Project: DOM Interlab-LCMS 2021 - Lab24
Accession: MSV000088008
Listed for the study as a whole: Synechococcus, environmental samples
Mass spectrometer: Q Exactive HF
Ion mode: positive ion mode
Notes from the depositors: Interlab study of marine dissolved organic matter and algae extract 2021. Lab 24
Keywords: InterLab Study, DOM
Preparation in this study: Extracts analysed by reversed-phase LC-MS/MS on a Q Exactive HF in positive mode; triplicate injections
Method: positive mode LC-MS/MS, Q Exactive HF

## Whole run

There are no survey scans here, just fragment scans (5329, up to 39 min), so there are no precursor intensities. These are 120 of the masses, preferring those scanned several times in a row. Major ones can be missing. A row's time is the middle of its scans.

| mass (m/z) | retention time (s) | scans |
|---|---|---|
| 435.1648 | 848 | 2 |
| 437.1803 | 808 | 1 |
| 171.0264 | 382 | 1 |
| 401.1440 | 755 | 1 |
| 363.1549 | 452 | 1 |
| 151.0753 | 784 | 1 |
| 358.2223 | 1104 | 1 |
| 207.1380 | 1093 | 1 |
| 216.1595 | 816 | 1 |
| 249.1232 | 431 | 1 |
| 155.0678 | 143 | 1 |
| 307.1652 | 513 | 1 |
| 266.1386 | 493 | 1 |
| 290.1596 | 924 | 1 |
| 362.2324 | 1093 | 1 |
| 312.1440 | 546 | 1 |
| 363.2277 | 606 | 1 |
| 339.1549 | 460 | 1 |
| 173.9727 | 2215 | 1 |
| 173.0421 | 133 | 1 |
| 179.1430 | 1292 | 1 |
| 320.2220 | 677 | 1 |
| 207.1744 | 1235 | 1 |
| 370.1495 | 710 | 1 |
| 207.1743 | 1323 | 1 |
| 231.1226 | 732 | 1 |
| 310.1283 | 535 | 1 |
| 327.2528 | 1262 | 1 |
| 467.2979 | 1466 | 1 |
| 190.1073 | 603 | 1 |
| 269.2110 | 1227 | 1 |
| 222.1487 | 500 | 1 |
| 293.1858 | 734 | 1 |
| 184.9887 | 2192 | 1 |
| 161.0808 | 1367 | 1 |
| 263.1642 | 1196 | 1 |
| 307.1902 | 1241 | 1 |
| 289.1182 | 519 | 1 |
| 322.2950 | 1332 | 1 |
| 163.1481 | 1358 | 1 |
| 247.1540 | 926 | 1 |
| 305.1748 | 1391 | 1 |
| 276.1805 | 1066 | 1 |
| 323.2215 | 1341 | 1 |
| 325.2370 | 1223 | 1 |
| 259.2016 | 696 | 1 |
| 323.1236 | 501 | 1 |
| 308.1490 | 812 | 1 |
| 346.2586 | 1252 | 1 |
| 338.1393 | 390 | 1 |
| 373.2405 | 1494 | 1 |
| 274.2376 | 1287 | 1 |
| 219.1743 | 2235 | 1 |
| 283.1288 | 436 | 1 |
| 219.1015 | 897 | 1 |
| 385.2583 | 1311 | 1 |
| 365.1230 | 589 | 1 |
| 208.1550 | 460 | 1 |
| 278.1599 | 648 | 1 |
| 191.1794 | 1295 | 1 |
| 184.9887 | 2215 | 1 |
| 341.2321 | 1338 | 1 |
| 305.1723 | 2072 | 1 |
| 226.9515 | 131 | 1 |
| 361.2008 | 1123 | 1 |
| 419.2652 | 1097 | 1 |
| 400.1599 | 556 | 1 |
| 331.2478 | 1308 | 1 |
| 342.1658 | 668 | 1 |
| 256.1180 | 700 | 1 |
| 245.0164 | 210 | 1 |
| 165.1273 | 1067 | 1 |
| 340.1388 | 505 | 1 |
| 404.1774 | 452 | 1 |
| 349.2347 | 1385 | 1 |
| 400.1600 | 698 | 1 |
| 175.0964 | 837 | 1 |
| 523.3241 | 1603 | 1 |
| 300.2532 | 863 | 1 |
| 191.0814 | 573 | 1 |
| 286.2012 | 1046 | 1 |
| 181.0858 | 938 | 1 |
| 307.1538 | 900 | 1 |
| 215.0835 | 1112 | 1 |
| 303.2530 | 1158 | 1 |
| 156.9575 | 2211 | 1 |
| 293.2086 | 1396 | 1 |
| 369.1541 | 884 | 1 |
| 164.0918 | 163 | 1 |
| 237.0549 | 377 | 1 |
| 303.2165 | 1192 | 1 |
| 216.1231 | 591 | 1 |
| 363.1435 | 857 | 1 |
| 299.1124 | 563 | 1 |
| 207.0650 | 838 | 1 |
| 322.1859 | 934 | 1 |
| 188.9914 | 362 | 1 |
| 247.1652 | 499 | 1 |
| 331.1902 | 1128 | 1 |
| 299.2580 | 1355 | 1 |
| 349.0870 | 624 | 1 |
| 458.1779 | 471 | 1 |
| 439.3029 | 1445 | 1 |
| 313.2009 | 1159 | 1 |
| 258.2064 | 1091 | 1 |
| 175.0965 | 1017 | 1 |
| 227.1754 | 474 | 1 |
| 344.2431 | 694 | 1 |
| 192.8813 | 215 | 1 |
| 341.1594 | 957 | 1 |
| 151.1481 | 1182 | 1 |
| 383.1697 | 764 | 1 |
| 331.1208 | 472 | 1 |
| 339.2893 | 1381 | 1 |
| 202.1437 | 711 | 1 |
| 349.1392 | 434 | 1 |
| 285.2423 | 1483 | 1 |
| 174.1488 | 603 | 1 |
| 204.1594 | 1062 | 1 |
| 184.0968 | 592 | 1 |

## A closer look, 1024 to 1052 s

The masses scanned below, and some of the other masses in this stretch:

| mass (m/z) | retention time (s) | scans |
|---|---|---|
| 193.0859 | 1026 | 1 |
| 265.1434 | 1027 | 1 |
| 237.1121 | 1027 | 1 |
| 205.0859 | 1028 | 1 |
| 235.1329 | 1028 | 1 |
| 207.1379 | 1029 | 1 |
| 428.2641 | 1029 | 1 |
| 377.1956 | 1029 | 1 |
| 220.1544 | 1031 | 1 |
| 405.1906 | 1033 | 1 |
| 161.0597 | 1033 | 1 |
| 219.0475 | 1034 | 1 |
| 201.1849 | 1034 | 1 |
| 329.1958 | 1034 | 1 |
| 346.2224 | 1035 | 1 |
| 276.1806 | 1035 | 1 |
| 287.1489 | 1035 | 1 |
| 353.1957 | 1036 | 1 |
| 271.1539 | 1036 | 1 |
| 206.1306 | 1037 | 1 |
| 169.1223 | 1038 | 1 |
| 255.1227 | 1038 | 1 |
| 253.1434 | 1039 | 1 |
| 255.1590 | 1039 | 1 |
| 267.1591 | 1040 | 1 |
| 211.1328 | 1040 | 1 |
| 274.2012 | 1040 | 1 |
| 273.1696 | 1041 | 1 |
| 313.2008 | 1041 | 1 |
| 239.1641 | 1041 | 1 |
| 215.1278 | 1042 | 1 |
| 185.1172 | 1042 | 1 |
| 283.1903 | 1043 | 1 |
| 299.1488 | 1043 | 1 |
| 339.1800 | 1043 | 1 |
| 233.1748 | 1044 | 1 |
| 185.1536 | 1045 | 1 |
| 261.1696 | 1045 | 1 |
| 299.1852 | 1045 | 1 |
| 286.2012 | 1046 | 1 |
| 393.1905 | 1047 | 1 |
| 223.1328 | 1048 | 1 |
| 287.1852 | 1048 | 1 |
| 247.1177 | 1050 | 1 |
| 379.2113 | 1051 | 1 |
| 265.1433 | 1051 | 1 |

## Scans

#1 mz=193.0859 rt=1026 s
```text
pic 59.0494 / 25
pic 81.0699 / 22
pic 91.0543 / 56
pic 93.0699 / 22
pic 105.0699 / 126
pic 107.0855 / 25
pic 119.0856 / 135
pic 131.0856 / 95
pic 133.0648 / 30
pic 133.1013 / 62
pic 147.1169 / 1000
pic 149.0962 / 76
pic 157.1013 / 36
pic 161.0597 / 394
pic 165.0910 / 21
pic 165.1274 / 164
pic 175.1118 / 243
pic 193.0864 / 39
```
Composition C11H13O3+; not identified further. May be an in-source fragment. Some main peaks are unassigned, so the spectrum may be mixed.

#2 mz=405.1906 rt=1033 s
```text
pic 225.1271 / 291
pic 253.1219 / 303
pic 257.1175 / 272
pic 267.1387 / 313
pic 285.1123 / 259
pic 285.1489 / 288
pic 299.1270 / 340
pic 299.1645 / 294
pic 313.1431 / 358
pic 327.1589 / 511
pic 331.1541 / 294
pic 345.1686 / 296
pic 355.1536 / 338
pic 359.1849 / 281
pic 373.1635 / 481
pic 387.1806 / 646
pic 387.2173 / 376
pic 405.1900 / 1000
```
C22H29O7+; most likely C22H28O7 as [M+H]+. No structure assigned. (p = 0.88)

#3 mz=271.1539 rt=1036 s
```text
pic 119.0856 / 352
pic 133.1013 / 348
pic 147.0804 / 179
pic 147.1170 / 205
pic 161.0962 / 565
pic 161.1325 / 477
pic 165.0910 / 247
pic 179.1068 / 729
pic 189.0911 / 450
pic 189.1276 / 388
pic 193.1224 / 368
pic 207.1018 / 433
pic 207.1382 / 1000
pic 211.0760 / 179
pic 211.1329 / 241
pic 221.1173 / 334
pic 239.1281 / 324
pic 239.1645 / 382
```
Composition C14H23O5+; not identified further. (p = 0.97)

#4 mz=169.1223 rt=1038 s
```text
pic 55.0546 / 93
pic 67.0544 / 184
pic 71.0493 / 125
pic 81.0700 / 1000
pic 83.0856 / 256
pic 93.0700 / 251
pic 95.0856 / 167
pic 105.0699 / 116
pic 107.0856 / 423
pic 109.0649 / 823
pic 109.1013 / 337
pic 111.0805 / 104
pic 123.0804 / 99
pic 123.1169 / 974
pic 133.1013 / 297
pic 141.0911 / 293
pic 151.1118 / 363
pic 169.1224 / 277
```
Composition C10H17O2+; not identified further. May be an in-source fragment. (p = 1.00)

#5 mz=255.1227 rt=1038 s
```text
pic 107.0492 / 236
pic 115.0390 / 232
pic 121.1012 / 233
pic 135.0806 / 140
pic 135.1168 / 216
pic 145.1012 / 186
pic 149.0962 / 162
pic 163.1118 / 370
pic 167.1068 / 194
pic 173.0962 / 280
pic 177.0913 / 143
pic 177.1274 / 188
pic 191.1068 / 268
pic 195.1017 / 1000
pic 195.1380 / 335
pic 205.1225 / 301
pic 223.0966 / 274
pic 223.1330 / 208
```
Composition C13H19O5+; not identified further. (p = 0.99)

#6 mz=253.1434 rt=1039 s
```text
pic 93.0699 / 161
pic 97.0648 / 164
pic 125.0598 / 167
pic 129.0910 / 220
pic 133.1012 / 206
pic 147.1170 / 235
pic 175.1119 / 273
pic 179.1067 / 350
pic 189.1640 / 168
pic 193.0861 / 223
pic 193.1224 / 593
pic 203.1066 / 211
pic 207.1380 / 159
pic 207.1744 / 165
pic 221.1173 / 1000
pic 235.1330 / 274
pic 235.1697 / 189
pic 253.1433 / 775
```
Composition C14H21O4+; not identified further. (p = 1.00)

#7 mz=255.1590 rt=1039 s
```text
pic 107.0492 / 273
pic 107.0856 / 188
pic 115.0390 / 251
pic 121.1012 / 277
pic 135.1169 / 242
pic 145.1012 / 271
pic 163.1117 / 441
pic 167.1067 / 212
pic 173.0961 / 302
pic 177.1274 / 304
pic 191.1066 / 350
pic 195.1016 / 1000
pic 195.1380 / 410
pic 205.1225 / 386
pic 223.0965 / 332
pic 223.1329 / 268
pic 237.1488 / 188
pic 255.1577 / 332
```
Composition C14H23O4+; not identified further. (p = 0.97)

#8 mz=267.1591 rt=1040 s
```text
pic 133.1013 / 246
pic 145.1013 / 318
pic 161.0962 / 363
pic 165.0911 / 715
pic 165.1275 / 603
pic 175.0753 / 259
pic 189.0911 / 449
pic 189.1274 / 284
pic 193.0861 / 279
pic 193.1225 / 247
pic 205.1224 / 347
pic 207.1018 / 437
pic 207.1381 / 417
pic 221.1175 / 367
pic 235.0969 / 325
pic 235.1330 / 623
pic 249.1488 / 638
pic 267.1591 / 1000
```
Composition C15H23O4+; not identified further. (p = 0.99)

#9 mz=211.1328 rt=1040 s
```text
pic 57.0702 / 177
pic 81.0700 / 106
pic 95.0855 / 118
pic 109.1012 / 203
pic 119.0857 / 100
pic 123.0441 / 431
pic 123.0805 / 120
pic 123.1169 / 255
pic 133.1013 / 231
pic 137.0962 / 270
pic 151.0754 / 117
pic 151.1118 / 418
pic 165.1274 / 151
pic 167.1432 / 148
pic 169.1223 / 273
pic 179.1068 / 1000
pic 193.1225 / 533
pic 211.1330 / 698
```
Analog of Methyl jasmonate (CCC=CCC1C(=O)CCC1CC(=O)OC); mass difference -14.0157, -CH2. Likely C12H18O3, observed as [M+H]+. The scaffold is a hypothesis.

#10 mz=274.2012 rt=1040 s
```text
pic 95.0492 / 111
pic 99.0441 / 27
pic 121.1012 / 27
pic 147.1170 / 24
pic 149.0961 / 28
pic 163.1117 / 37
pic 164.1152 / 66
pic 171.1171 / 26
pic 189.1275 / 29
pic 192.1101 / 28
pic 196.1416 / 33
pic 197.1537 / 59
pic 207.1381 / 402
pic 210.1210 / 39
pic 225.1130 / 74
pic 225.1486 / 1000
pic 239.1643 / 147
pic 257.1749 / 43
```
C14H28NO4+; most likely C14H24O4 as [M+NH4]+. No structure assigned. (p = 0.98)

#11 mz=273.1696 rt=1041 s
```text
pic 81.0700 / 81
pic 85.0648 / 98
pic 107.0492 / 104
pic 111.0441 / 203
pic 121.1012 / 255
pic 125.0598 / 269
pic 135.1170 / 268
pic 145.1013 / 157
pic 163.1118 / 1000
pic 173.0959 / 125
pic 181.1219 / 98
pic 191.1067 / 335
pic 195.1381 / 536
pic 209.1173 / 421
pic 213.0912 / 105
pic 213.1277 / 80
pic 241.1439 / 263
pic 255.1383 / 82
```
C14H25O5+; most likely C14H24O5 as [M+H]+. No structure assigned. (p = 0.95)

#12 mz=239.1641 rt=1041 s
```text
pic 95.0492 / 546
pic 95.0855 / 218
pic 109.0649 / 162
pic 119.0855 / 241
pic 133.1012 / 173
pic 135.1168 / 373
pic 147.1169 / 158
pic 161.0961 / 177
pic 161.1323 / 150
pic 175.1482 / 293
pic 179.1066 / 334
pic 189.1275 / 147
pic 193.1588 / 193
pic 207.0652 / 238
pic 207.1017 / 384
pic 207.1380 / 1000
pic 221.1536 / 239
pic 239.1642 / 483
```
C14H23O3+; most likely C14H22O3 as [M+H]+. No structure assigned. (p = 0.85)

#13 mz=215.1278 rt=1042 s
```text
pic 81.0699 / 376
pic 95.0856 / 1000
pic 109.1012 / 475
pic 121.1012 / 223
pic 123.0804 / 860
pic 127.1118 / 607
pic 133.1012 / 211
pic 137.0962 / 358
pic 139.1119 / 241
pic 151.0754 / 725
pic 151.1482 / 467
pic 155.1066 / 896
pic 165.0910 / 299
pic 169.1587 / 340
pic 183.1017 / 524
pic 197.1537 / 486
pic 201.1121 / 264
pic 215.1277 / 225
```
C11H19O4+; most likely C11H18O4 as [M+H]+. No structure assigned. (p = 0.97)

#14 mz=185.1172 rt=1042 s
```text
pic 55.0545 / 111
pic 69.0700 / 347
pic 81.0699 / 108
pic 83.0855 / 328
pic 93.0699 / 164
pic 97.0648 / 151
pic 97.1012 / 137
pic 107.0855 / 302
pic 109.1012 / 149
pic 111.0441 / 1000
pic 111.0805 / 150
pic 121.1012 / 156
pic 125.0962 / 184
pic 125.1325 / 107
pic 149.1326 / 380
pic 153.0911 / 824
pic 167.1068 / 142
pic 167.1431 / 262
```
C10H17O3+; most likely C10H16O3 as [M+H]+. No structure assigned. (p = 0.88)

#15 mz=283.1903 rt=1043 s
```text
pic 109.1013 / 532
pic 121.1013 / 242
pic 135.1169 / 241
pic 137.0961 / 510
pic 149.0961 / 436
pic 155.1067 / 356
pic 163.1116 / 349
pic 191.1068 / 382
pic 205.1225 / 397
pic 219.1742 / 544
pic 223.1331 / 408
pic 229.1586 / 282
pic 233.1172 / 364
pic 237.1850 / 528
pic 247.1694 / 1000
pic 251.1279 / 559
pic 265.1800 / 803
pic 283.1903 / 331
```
C16H27O4+; most likely C16H26O4 as [M+H]+. No structure assigned. (p = 0.83)

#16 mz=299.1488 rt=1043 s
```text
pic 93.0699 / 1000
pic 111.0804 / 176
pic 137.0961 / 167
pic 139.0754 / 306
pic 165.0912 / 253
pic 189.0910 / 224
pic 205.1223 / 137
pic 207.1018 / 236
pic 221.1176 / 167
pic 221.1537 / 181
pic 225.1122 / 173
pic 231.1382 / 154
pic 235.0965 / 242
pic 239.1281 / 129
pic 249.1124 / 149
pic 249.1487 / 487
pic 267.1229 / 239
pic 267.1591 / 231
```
Composition C15H23O6+; not identified further. (p = 1.00)

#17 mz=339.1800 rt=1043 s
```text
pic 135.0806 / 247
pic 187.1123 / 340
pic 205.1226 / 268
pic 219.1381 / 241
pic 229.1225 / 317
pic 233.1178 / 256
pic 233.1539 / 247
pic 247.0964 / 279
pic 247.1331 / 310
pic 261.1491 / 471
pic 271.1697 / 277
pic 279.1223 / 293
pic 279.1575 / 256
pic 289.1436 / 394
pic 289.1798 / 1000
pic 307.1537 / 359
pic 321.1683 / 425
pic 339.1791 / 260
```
C18H27O6+; most likely C18H26O6 as [M+H]+. No structure assigned. (p = 0.72)

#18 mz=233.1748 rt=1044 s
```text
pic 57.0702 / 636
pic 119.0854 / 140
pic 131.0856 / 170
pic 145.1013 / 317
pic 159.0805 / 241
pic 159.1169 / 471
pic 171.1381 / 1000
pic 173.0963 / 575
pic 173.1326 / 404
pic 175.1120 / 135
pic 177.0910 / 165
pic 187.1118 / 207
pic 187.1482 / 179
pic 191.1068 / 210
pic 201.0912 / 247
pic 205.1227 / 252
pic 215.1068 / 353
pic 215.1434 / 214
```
C12H25O4+; most likely C12H24O4 as [M+H]+. No structure assigned.

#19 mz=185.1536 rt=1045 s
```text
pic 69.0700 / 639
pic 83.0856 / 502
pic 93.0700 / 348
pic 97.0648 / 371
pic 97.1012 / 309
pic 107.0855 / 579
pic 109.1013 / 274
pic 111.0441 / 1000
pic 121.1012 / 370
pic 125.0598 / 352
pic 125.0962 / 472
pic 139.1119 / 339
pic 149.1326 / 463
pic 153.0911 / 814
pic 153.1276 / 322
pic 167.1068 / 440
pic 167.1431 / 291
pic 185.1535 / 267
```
Composition C11H21O2+; not identified further. (p = 1.00)

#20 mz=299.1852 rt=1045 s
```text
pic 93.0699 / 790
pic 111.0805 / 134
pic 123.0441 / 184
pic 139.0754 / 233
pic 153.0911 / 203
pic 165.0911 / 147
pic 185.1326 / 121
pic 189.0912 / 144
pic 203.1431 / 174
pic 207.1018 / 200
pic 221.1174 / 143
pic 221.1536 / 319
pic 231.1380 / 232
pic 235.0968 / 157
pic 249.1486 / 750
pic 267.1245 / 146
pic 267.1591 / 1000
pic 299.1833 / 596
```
Tentative formulas, best first: C16H27O5+, score 0.50. Precursor loses CH4O to 267.1591. Low-mass fragments fit 165.0911 C10H13O2+, 153.0911 C9H13O2+, 139.0754 C8H11O2+, 123.0441 C7H7O2+, 93.0699 C7H9+.

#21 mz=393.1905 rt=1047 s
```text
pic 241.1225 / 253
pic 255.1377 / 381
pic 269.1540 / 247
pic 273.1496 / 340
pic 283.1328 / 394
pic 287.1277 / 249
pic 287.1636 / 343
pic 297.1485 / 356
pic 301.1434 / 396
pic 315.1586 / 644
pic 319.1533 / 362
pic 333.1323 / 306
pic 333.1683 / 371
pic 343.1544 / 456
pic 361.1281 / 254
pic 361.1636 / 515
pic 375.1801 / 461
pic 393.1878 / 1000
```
Precursor loses H2O to 375.1801, CH4O to 361.1636.

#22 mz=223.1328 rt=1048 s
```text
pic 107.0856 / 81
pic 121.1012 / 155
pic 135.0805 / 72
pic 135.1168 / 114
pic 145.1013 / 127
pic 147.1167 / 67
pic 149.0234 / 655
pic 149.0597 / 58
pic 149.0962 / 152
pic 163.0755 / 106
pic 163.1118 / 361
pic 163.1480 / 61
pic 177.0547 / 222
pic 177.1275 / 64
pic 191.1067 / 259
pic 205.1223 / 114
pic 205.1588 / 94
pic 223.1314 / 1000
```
Precursor loses H2O to 205.1223, CH4O to 191.1067, C2H4O2 to 163.1118. Low-mass fragments fit 163.1118 C11H15O+, 149.0962 C10H13O+, 145.1013 C11H13+, 135.1168 C10H15+, 121.1012 C9H13+.

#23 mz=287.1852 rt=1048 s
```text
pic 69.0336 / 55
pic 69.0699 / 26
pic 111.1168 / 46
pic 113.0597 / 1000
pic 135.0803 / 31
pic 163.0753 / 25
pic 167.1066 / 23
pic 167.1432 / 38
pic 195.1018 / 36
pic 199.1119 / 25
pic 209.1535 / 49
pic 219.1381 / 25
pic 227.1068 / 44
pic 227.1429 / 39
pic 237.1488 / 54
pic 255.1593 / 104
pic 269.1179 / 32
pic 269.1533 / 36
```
C15H27O5+; most likely C15H26O5 as [M+H]+. No structure assigned. (p = 0.87)

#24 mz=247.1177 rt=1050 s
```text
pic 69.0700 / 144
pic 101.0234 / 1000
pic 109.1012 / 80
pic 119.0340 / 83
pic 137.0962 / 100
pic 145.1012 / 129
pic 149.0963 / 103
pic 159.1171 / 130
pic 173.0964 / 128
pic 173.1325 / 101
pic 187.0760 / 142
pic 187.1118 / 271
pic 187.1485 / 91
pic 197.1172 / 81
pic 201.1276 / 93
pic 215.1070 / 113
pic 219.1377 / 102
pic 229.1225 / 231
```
C11H19O6+; most likely C11H18O6 as [M+H]+. No structure assigned.

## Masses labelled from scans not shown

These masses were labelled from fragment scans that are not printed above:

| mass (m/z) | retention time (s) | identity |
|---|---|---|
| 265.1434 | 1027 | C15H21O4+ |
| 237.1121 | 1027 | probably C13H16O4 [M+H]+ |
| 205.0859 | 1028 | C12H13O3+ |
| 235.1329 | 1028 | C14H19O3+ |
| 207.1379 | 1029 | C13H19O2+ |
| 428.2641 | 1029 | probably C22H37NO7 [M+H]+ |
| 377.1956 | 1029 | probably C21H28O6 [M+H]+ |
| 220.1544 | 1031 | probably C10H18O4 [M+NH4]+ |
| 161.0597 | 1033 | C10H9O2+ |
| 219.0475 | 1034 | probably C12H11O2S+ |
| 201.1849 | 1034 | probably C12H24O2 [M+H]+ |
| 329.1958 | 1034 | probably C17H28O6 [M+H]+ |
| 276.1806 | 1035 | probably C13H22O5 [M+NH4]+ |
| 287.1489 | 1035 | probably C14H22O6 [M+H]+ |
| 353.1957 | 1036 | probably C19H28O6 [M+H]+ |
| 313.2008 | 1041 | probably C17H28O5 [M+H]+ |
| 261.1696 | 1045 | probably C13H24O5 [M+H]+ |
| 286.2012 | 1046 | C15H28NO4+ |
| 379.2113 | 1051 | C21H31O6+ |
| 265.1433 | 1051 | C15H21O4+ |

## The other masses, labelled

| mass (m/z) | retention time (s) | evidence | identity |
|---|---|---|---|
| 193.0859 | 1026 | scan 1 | probably C11H13O3+ (the spectrum may be mixed) |
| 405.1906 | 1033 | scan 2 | probably C22H28O7 [M+H]+ |
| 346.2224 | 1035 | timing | probably [M+NH4]+ of the molecule that gives 329.1958 (C17H28O6) |
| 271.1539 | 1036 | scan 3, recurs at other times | C14H23O5+ (perhaps background, or a peak's tail) |
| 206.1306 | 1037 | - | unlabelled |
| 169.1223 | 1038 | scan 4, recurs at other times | C10H17O2+ (perhaps background, or a peak's tail) |
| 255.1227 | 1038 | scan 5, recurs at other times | C13H19O5+ (perhaps background, or a peak's tail) |
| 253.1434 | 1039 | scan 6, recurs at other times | C14H21O4+ (perhaps background, or a peak's tail) |
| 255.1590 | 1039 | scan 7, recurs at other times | C14H23O4+ (perhaps background, or a peak's tail) |
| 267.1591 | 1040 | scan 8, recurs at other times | C15H23O4+ (perhaps background, or a peak's tail) |
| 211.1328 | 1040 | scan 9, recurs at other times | probably C12H18O3 [M+H]+ (perhaps background, or a peak's tail) |
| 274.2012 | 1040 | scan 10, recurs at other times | probably C14H24O4 [M+NH4]+ (perhaps background, or a peak's tail) |
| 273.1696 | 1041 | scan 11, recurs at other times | probably C14H24O5 [M+H]+ (perhaps background, or a peak's tail) |
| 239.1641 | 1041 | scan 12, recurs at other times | probably C14H22O3 [M+H]+ (perhaps background, or a peak's tail) |
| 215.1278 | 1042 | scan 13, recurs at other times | probably C11H18O4 [M+H]+ (perhaps background, or a peak's tail) |
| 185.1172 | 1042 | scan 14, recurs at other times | probably C10H16O3 [M+H]+ (perhaps background, or a peak's tail) |
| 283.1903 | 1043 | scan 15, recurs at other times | probably C16H26O4 [M+H]+ (perhaps background, or a peak's tail) |
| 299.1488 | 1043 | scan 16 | C15H23O6+ |
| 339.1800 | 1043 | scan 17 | probably C18H26O6 [M+H]+ |
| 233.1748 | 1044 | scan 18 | probably C12H24O4 [M+H]+ |
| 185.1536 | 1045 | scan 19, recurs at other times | C11H21O2+ (perhaps background, or a peak's tail) |
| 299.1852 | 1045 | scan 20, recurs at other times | unlabelled (perhaps background, or a peak's tail) |
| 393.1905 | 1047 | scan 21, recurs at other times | unlabelled (perhaps background, or a peak's tail) |
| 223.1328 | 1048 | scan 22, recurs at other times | unlabelled (perhaps background, or a peak's tail) |
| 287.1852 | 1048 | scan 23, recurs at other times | probably C15H26O5 [M+H]+ (perhaps background, or a peak's tail) |
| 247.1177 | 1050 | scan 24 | probably C11H18O6 [M+H]+ |

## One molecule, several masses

- At 1034 s, 2 masses probably come from one molecule, C17H28O6: 329.1958 [M+H]+ and 346.2224 [M+NH4]+.